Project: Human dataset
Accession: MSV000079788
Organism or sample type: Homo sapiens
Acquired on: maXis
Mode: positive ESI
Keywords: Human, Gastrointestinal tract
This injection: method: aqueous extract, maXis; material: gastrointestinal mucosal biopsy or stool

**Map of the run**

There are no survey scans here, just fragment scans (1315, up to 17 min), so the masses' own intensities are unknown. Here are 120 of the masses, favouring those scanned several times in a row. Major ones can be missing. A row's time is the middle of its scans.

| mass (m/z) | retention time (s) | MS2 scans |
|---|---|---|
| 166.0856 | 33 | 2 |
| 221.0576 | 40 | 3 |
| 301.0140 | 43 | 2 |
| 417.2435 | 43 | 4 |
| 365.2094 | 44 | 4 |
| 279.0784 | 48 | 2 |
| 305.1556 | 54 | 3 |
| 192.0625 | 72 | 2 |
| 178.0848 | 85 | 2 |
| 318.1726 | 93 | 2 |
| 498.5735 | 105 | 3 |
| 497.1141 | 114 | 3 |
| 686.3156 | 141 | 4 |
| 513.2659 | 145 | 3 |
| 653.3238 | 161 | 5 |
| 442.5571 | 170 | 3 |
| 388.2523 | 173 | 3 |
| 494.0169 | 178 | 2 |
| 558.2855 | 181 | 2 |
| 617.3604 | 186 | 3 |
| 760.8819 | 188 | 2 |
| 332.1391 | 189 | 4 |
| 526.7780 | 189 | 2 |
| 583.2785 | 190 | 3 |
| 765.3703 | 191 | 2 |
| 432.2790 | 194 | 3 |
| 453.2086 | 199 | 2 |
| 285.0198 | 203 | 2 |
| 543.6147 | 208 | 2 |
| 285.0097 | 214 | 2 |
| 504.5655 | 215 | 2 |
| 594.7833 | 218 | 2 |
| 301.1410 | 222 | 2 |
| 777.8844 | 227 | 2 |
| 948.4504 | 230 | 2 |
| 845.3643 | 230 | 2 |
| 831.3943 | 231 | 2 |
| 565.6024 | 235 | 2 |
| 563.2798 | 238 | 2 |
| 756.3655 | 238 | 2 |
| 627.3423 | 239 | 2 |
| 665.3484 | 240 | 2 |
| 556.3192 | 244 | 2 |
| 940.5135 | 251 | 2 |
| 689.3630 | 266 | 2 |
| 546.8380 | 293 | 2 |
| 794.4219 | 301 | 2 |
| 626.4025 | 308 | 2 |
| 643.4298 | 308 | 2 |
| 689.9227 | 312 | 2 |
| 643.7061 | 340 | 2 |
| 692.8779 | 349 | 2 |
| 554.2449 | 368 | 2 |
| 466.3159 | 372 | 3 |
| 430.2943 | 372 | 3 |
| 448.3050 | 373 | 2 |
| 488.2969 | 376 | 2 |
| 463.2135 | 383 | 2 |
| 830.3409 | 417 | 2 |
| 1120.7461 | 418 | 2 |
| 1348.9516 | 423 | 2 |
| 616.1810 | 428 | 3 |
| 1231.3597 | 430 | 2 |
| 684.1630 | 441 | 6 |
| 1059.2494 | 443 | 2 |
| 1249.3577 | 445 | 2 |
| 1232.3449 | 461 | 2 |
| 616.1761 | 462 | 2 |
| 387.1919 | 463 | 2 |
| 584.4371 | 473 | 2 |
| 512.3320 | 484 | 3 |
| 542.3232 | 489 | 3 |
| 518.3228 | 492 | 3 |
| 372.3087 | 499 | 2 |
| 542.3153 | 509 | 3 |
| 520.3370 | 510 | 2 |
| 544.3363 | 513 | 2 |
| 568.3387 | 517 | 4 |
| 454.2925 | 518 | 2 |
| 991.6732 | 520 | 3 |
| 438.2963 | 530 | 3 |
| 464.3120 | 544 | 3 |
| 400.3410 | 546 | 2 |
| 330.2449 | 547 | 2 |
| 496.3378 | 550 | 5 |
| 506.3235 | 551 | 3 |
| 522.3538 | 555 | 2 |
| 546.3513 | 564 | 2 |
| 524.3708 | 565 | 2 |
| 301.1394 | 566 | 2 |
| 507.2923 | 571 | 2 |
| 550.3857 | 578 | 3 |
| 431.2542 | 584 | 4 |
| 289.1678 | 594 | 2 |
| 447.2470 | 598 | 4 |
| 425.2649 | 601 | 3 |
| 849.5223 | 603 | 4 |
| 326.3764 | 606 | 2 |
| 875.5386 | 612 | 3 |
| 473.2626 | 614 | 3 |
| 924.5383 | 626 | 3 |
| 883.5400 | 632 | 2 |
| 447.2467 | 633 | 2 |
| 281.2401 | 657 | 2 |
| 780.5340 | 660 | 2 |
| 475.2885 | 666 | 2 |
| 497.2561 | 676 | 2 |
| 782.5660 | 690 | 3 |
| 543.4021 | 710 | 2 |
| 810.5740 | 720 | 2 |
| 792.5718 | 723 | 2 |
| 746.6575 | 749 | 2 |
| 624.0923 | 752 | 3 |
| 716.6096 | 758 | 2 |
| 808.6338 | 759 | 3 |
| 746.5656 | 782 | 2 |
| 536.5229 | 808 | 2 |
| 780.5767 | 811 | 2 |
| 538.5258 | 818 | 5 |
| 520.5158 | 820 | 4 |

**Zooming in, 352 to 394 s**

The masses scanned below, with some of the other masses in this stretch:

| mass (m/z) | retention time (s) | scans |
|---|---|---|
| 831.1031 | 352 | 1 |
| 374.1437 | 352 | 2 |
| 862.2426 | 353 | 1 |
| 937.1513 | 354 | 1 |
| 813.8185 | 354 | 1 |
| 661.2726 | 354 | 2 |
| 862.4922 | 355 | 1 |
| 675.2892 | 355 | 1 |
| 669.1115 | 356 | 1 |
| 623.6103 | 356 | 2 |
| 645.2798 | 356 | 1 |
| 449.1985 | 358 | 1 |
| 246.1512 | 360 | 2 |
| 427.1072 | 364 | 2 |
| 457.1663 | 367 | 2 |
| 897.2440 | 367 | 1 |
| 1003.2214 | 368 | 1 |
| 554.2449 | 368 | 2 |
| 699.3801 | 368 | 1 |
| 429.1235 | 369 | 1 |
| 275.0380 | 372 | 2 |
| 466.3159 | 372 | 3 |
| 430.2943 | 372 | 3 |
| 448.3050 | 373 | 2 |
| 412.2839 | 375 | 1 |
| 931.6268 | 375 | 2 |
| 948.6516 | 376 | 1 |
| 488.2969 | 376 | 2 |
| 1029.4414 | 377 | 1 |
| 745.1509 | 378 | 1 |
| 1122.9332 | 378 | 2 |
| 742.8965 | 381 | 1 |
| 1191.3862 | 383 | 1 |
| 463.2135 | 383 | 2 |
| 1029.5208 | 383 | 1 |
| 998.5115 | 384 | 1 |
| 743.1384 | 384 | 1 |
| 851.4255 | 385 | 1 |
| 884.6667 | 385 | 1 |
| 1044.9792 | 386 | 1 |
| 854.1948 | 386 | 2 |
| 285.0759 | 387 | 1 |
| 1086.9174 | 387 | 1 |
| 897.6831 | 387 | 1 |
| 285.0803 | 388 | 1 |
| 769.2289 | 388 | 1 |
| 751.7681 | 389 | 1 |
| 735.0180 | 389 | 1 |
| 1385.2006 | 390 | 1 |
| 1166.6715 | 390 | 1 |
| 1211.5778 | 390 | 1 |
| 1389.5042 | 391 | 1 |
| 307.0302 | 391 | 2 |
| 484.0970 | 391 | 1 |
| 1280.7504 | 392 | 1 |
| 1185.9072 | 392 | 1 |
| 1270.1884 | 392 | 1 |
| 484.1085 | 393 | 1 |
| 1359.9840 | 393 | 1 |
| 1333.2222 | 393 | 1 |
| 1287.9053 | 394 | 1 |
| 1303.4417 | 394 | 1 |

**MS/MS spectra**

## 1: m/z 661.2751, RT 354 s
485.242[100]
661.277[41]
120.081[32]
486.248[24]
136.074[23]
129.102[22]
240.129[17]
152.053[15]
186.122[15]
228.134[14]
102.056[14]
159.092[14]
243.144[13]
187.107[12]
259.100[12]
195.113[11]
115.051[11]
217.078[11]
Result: Losses from the precursor: C6H8O6 to 485.242. Small ions: 102.056 C4H8NO2+.

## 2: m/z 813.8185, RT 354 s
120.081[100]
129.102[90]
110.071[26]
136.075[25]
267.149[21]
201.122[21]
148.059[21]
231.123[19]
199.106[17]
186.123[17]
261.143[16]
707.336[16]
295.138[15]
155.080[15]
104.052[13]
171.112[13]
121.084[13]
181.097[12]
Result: Unknown.

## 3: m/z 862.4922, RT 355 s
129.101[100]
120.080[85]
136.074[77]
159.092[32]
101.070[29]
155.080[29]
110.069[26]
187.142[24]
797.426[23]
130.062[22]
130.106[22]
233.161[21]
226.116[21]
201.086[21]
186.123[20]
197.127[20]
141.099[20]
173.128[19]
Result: Small ions: 101.070 C4H9N2O+.

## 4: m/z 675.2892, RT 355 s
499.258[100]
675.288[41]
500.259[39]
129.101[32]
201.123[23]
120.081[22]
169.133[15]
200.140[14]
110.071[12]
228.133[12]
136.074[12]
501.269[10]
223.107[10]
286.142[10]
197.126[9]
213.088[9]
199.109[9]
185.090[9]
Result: Losses from the precursor: C6H8O6 to 499.258.

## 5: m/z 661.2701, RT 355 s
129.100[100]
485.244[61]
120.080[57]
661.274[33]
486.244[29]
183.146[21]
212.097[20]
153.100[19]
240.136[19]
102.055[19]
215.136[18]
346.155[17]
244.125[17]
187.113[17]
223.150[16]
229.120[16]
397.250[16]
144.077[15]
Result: Small ions: 102.055 C4H8NO2+.

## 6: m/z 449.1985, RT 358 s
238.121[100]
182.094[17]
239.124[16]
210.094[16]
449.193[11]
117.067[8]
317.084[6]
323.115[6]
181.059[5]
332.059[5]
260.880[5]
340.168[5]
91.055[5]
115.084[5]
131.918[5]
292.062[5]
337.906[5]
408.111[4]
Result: Likely NC(=O)C(CCN1CCC(O)(c2ccc(Cl)cc2)CC1)(c1ccccc1)c1ccccc1 (C27H29ClN2O2, [M+H]+). Estimated probability 0.70.
Structure candidates for C27H29ClN2O2 [M+H]+, most likely first: NC(=O)C(CCN1CCC(O)(c2ccc(Cl)cc2)CC1)(c1ccccc1)c1ccccc1 0.70; not listed 0.30
Peak formulas, by exact mass: 91.055 C7H7+; 238.121 C16H16NO+; 317.084 C20H14ClN2+; 323.115 C21H20ClO+; 340.168 C24H22NO+; 449.193 C27H30ClN2O2+ precursor

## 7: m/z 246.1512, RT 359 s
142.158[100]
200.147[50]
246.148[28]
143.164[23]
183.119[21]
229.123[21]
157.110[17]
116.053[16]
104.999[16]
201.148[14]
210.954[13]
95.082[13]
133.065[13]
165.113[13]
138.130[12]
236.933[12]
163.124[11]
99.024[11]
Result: Tentative composition C12H24NO2S+. A better scan would help confirm this. Estimated probability 0.83.
Peak formulas, by exact mass: 104.999 C3H5O2S+; 116.053 C5H10NS+; 133.065 C9H9O+; 142.158 C9H20N+; 183.119 C11H19S+ (loss of CH5NO2); 200.147 C11H22NS+ (loss of CH2O2); 229.123 C12H21O2S+ (loss of NH3)

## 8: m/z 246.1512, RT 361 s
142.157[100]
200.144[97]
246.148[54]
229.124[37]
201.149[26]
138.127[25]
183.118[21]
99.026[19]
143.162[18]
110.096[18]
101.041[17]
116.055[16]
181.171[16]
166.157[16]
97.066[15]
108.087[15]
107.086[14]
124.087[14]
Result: Tentative composition C12H24NO2S+. A better scan would help confirm this. Estimated probability 0.83.
Peak formulas, by exact mass: 99.026 C5H7S+; 101.041 C5H9S+; 107.086 C8H11+; 110.096 C7H12N+; 138.127 C9H16N+; 142.157 C9H20N+; 166.157 C11H20N+ (loss of CH4O2S); 183.118 C11H19S+ (loss of CH5NO2); 200.144 C11H22NS+ (loss of CH2O2); 229.124 C12H21O2S+ (loss of NH3); 246.148 C12H24NO2S+ precursor

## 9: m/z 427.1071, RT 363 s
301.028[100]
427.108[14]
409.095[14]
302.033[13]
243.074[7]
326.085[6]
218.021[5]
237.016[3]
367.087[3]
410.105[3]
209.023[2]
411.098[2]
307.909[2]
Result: Ranked ion formulas (unconfirmed): C20H19N4O5S+, score 0.24. Losses from the precursor: H2O to 409.095.

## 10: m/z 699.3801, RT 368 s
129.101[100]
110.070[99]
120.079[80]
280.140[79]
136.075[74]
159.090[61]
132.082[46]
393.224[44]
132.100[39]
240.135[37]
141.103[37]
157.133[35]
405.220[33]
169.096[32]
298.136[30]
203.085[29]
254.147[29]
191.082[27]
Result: No confident match or formula.

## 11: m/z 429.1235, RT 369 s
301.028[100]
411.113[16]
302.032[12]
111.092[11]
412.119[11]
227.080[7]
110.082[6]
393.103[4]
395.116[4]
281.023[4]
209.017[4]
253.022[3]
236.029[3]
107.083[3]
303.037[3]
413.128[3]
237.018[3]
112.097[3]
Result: C17H19F6N2O4+; most likely C17H18F6N2O4 as [M+H]+. No structure assigned. Estimated probability 0.74. Class: Benzene and substituted derivatives.
Structure candidates for C17H18F6N2O4 [M+H]+, most likely first: O=C(NCC1(O)C=CNCC1)c1cc(OCC(F)(F)F)ccc1OCC(F)(F)F (in silico) 0.07; O=C(NC1CCCCC1=NO)c1cc(OCC(F)(F)F)ccc1OCC(F)(F)F (in silico) 0.05; O=C(NCC1CCCC=[N+]1[O-])c1cc(OCC(F)(F)F)ccc1OCC(F)(F)F (in silico) 0.05; not listed 0.83
Peak formulas, by exact mass: 111.092 C6H11N2+; 393.103 C17H15F6N2O2+ (loss of 2 H2O); 411.113 C17H17F6N2O3+ (loss of H2O)

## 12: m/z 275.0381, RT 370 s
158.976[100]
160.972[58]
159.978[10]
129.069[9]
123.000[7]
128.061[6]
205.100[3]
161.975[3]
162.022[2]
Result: Tentative composition C16H13Cl2+. Estimated probability 0.65.
Peak formulas, by exact mass: 123.000 C7H4Cl+; 129.069 C10H9+; 158.976 C7H5Cl2+

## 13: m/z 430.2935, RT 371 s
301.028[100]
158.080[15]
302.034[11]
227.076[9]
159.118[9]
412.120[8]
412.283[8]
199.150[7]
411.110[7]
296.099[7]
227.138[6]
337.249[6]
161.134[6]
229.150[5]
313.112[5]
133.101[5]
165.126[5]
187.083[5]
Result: The ion is C26H40NO4+. A better scan would help confirm this. Some main peaks are unassigned, so the spectrum may be mixed.

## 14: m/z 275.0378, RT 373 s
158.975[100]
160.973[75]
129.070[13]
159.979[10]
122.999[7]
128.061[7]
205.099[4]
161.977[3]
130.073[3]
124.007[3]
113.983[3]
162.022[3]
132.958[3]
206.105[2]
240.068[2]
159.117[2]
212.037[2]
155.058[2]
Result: Tentative composition C16H13Cl2+. Estimated probability 0.80.
Peak formulas, by exact mass: 122.999 C7H4Cl+; 129.070 C10H9+; 158.975 C7H5Cl2+; 205.099 C16H13+ (loss of Cl2)

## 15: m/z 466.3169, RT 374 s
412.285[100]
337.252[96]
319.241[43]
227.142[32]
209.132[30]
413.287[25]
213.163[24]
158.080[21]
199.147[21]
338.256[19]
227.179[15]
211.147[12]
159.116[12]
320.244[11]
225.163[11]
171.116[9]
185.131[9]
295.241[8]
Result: Neutral formula C26H43NO6 ([M+H]+); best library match glycocholic acid, SMILES CC(CCC(=O)NCC(=O)O)C1CCC2C3C(O)CC4CC(O)CCC4(C)C3CC(O)C12C. (Steroids and steroid derivatives).
Peak formulas, by exact mass: 158.080 C7H12NO3+; 159.116 C12H15+; 171.116 C13H15+; 185.131 C14H17+; 199.147 C15H19+; 209.132 C16H17+; 211.147 C16H19+; 213.163 C16H21+; 225.163 C17H21+; 227.142 C16H19O+; 227.179 C17H23+; 319.241 C24H31+; 337.252 C24H33O+; 412.285 C26H38NO3+ (loss of 3 H2O)

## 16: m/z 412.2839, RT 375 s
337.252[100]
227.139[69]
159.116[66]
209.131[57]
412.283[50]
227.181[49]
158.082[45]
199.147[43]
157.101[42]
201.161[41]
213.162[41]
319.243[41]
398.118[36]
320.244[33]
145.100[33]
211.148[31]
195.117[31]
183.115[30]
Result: Tentative composition C26H38NO3+. May be an in-source fragment. Estimated probability 0.80.
Peak formulas, by exact mass: 145.100 C11H13+; 157.101 C12H13+; 158.082 C7H12NO3+; 159.116 C12H15+; 183.115 C14H15+; 195.117 C15H15+; 199.147 C15H19+; 201.161 C15H21+; 209.131 C16H17+; 211.148 C16H19+; 213.162 C16H21+; 227.181 C17H23+; 319.243 C24H31+ (loss of C2H7NO3); 337.252 C24H33O+ (loss of C2H5NO2); 412.283 C26H38NO3+ precursor

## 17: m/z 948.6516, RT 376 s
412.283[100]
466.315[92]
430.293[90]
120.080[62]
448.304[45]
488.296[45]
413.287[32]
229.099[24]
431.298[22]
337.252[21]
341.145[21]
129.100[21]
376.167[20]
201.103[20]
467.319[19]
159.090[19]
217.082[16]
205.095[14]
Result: Appears at about the same time as scan 15, and together they fit one molecule, C26H43NO6, as [M+H]+ there and [2M+NH4]+ here. The ion is then C52H90N3O12+.
Peak formulas, by exact mass: 159.090 C10H11N2+; 201.103 C12H13N2O+; 205.095 C11H13N2O2+; 217.082 C8H13N2O5+; 229.099 C18H13+; 337.252 C24H33O+

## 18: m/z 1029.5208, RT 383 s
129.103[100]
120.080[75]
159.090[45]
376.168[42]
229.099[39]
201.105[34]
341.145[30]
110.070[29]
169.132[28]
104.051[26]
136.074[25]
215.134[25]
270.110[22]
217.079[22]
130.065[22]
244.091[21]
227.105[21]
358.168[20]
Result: No confident match or formula.

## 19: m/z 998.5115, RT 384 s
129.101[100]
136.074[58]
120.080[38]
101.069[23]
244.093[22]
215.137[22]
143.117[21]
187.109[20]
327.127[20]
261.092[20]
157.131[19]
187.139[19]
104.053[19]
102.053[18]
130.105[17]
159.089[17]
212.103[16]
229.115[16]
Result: Small ions: 102.053 C4H8NO2+, 101.069 C4H9N2O+.

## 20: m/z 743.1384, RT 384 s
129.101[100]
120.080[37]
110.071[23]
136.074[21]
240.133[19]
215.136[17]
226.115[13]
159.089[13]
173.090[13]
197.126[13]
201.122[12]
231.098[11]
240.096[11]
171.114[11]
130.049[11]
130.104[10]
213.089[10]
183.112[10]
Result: Not annotated.

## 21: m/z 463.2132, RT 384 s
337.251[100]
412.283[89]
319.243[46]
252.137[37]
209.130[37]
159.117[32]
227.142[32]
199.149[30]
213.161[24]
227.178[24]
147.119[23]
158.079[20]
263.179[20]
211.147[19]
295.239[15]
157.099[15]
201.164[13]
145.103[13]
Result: The ion is C28H32ClN2O2+. Estimated probability 0.98. Class: Benzene and substituted derivatives.
Peak formulas, by exact mass: 157.099 C12H13+; 159.117 C12H15+; 199.149 C15H19+; 201.164 C15H21+; 211.147 C16H19+; 227.142 C16H19O+; 227.178 C17H23+; 252.137 C17H18NO+; 263.179 C20H23+; 319.243 C24H31+

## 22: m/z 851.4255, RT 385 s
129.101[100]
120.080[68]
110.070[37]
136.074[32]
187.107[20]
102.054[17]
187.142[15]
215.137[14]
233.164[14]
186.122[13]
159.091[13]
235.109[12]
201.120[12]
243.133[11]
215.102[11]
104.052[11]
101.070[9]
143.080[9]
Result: Small ions: 102.054 C4H8NO2+, 101.070 C4H9N2O+.

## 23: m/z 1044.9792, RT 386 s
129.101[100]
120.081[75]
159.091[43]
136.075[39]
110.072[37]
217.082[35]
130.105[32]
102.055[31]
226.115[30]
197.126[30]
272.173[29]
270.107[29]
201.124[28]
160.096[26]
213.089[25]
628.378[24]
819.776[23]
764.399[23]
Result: Small ions: 102.055 C4H8NO2+.

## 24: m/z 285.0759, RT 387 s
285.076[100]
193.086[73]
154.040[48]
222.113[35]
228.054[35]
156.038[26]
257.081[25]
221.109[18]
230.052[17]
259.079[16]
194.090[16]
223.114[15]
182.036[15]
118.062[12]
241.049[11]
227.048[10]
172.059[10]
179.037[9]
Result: C16H14ClN2O+; most likely C16H13ClN2O as [M+H]+. No structure assigned. Estimated probability 0.78.
Peak formulas, by exact mass: 154.040 C8H9ClN+; 179.037 C9H8ClN2+; 182.036 C9H9ClNO+; 228.054 C14H11ClN+ (loss of C2H3NO); 241.049 C14H10ClN2+ (loss of C2H4O); 257.081 C15H14ClN2+ (loss of CO); 285.076 C16H14ClN2O+ precursor

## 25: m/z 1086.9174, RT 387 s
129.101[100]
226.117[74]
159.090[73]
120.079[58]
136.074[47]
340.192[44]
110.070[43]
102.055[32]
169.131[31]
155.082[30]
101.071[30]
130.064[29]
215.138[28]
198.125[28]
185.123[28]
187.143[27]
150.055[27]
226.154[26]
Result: Small ions: 102.055 C4H8NO2+, 101.071 C4H9N2O+.

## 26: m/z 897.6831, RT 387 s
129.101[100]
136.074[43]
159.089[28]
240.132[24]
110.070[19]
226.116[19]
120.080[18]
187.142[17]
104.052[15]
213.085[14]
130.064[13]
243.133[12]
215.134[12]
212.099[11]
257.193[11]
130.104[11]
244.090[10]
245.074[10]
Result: Unassigned.

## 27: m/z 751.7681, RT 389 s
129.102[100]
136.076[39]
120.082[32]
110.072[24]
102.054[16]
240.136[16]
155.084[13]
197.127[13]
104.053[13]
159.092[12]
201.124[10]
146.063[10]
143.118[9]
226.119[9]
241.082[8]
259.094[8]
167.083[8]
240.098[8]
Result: Ranked ion formulas (unconfirmed): C48H99N2O3+, score 0.10. Small ions: 102.054 C4H8NO2+.

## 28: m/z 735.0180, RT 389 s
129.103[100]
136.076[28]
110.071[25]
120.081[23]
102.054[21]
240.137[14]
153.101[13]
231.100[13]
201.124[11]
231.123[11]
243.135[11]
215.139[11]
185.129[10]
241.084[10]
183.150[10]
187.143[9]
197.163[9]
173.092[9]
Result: Small ions: 102.054 C4H8NO2+.

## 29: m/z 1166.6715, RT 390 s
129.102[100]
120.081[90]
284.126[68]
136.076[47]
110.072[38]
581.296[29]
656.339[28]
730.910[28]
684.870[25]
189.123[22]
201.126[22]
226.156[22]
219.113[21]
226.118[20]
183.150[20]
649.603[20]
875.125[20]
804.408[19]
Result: No confident match or formula.

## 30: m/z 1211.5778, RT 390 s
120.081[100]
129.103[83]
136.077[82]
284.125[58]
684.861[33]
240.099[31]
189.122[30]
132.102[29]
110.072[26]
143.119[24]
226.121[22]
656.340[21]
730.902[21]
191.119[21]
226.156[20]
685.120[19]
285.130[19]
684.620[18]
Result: Unknown.

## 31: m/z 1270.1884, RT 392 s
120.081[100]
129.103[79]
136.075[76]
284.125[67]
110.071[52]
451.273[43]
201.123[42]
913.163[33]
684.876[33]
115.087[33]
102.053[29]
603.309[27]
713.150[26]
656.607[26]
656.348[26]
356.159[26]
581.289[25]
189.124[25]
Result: Small ions: 115.087 C5H11N2O+, 102.053 C4H8NO2+.

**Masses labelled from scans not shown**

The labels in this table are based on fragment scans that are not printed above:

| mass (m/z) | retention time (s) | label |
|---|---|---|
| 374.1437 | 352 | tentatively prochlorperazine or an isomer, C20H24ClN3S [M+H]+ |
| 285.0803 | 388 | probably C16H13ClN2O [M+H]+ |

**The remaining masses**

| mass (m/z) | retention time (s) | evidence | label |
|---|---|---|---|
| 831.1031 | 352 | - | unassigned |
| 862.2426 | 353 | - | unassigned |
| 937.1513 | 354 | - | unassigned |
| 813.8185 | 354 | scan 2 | unassigned |
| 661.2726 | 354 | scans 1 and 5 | unassigned |
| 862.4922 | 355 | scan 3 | unassigned |
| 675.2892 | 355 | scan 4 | unassigned |
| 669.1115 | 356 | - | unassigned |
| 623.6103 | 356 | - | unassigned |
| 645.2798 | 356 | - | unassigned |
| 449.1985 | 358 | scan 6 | likely NC(=O)C(CCN1CCC(O)(c2ccc(Cl)cc2)CC1)(c1ccccc1)c1ccccc1, C27H29ClN2O2 [M+H]+ |
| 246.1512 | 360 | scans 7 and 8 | tentatively C12H24NO2S+ |
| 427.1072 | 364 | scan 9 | unassigned |
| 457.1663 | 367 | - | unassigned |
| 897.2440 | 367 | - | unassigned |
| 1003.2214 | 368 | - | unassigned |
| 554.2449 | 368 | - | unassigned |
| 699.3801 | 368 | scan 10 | unassigned |
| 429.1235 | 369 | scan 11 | probably C17H18F6N2O4 [M+H]+ |
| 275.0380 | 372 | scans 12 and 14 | tentatively C16H13Cl2+ |
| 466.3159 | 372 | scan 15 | putatively glycocholic acid, C26H43NO6 [M+H]+ |
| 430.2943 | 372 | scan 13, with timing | probably [M+H-2H2O]+ of the molecule that gives 466.3159 (putatively glycocholic acid) |
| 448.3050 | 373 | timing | probably [M+H-H2O]+ of the molecule that gives 466.3159 (putatively glycocholic acid) |
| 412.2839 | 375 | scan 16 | tentatively C26H38NO3+ |
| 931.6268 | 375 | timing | probably [2M+H]+ of the molecule that gives 466.3159 (putatively glycocholic acid) |
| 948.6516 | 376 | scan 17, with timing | probably [2M+NH4]+ of the molecule that gives 466.3159 (putatively glycocholic acid) |
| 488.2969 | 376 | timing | probably [M+Na]+ of the molecule that gives 466.3159 (putatively glycocholic acid) |
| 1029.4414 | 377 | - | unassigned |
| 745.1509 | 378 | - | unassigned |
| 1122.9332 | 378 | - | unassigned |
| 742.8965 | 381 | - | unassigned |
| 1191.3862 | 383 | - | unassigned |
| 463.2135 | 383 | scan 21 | C28H32ClN2O2+ |
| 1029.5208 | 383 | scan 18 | unassigned |
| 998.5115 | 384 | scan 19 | unassigned |
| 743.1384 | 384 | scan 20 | unassigned |
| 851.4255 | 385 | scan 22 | unassigned |
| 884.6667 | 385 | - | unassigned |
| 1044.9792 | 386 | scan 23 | unassigned |
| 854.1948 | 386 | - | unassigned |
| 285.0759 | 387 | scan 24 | probably C16H13ClN2O [M+H]+ |
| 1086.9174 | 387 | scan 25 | unassigned |
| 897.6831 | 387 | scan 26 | unassigned |
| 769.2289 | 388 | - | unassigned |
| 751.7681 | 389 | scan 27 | unassigned |
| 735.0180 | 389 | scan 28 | unassigned |
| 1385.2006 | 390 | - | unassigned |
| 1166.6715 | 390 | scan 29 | unassigned |
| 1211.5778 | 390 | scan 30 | unassigned |
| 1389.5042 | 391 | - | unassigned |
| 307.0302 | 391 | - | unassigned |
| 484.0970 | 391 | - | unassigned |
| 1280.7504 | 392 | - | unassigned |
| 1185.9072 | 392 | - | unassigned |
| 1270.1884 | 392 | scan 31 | unassigned |
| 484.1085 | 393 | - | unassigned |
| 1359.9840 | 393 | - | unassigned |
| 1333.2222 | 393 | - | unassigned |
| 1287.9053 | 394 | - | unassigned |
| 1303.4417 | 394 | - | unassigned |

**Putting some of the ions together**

- At 372 s, 6 masses probably come from one molecule, putatively glycocholic acid (C26H43NO6): 466.3159 [M+H]+, 488.2969 [M+Na]+, 448.3050 [M+H-H2O]+, 430.2943 [M+H-2H2O]+, 931.6268 [2M+H]+ and 948.6516 [2M+NH4]+.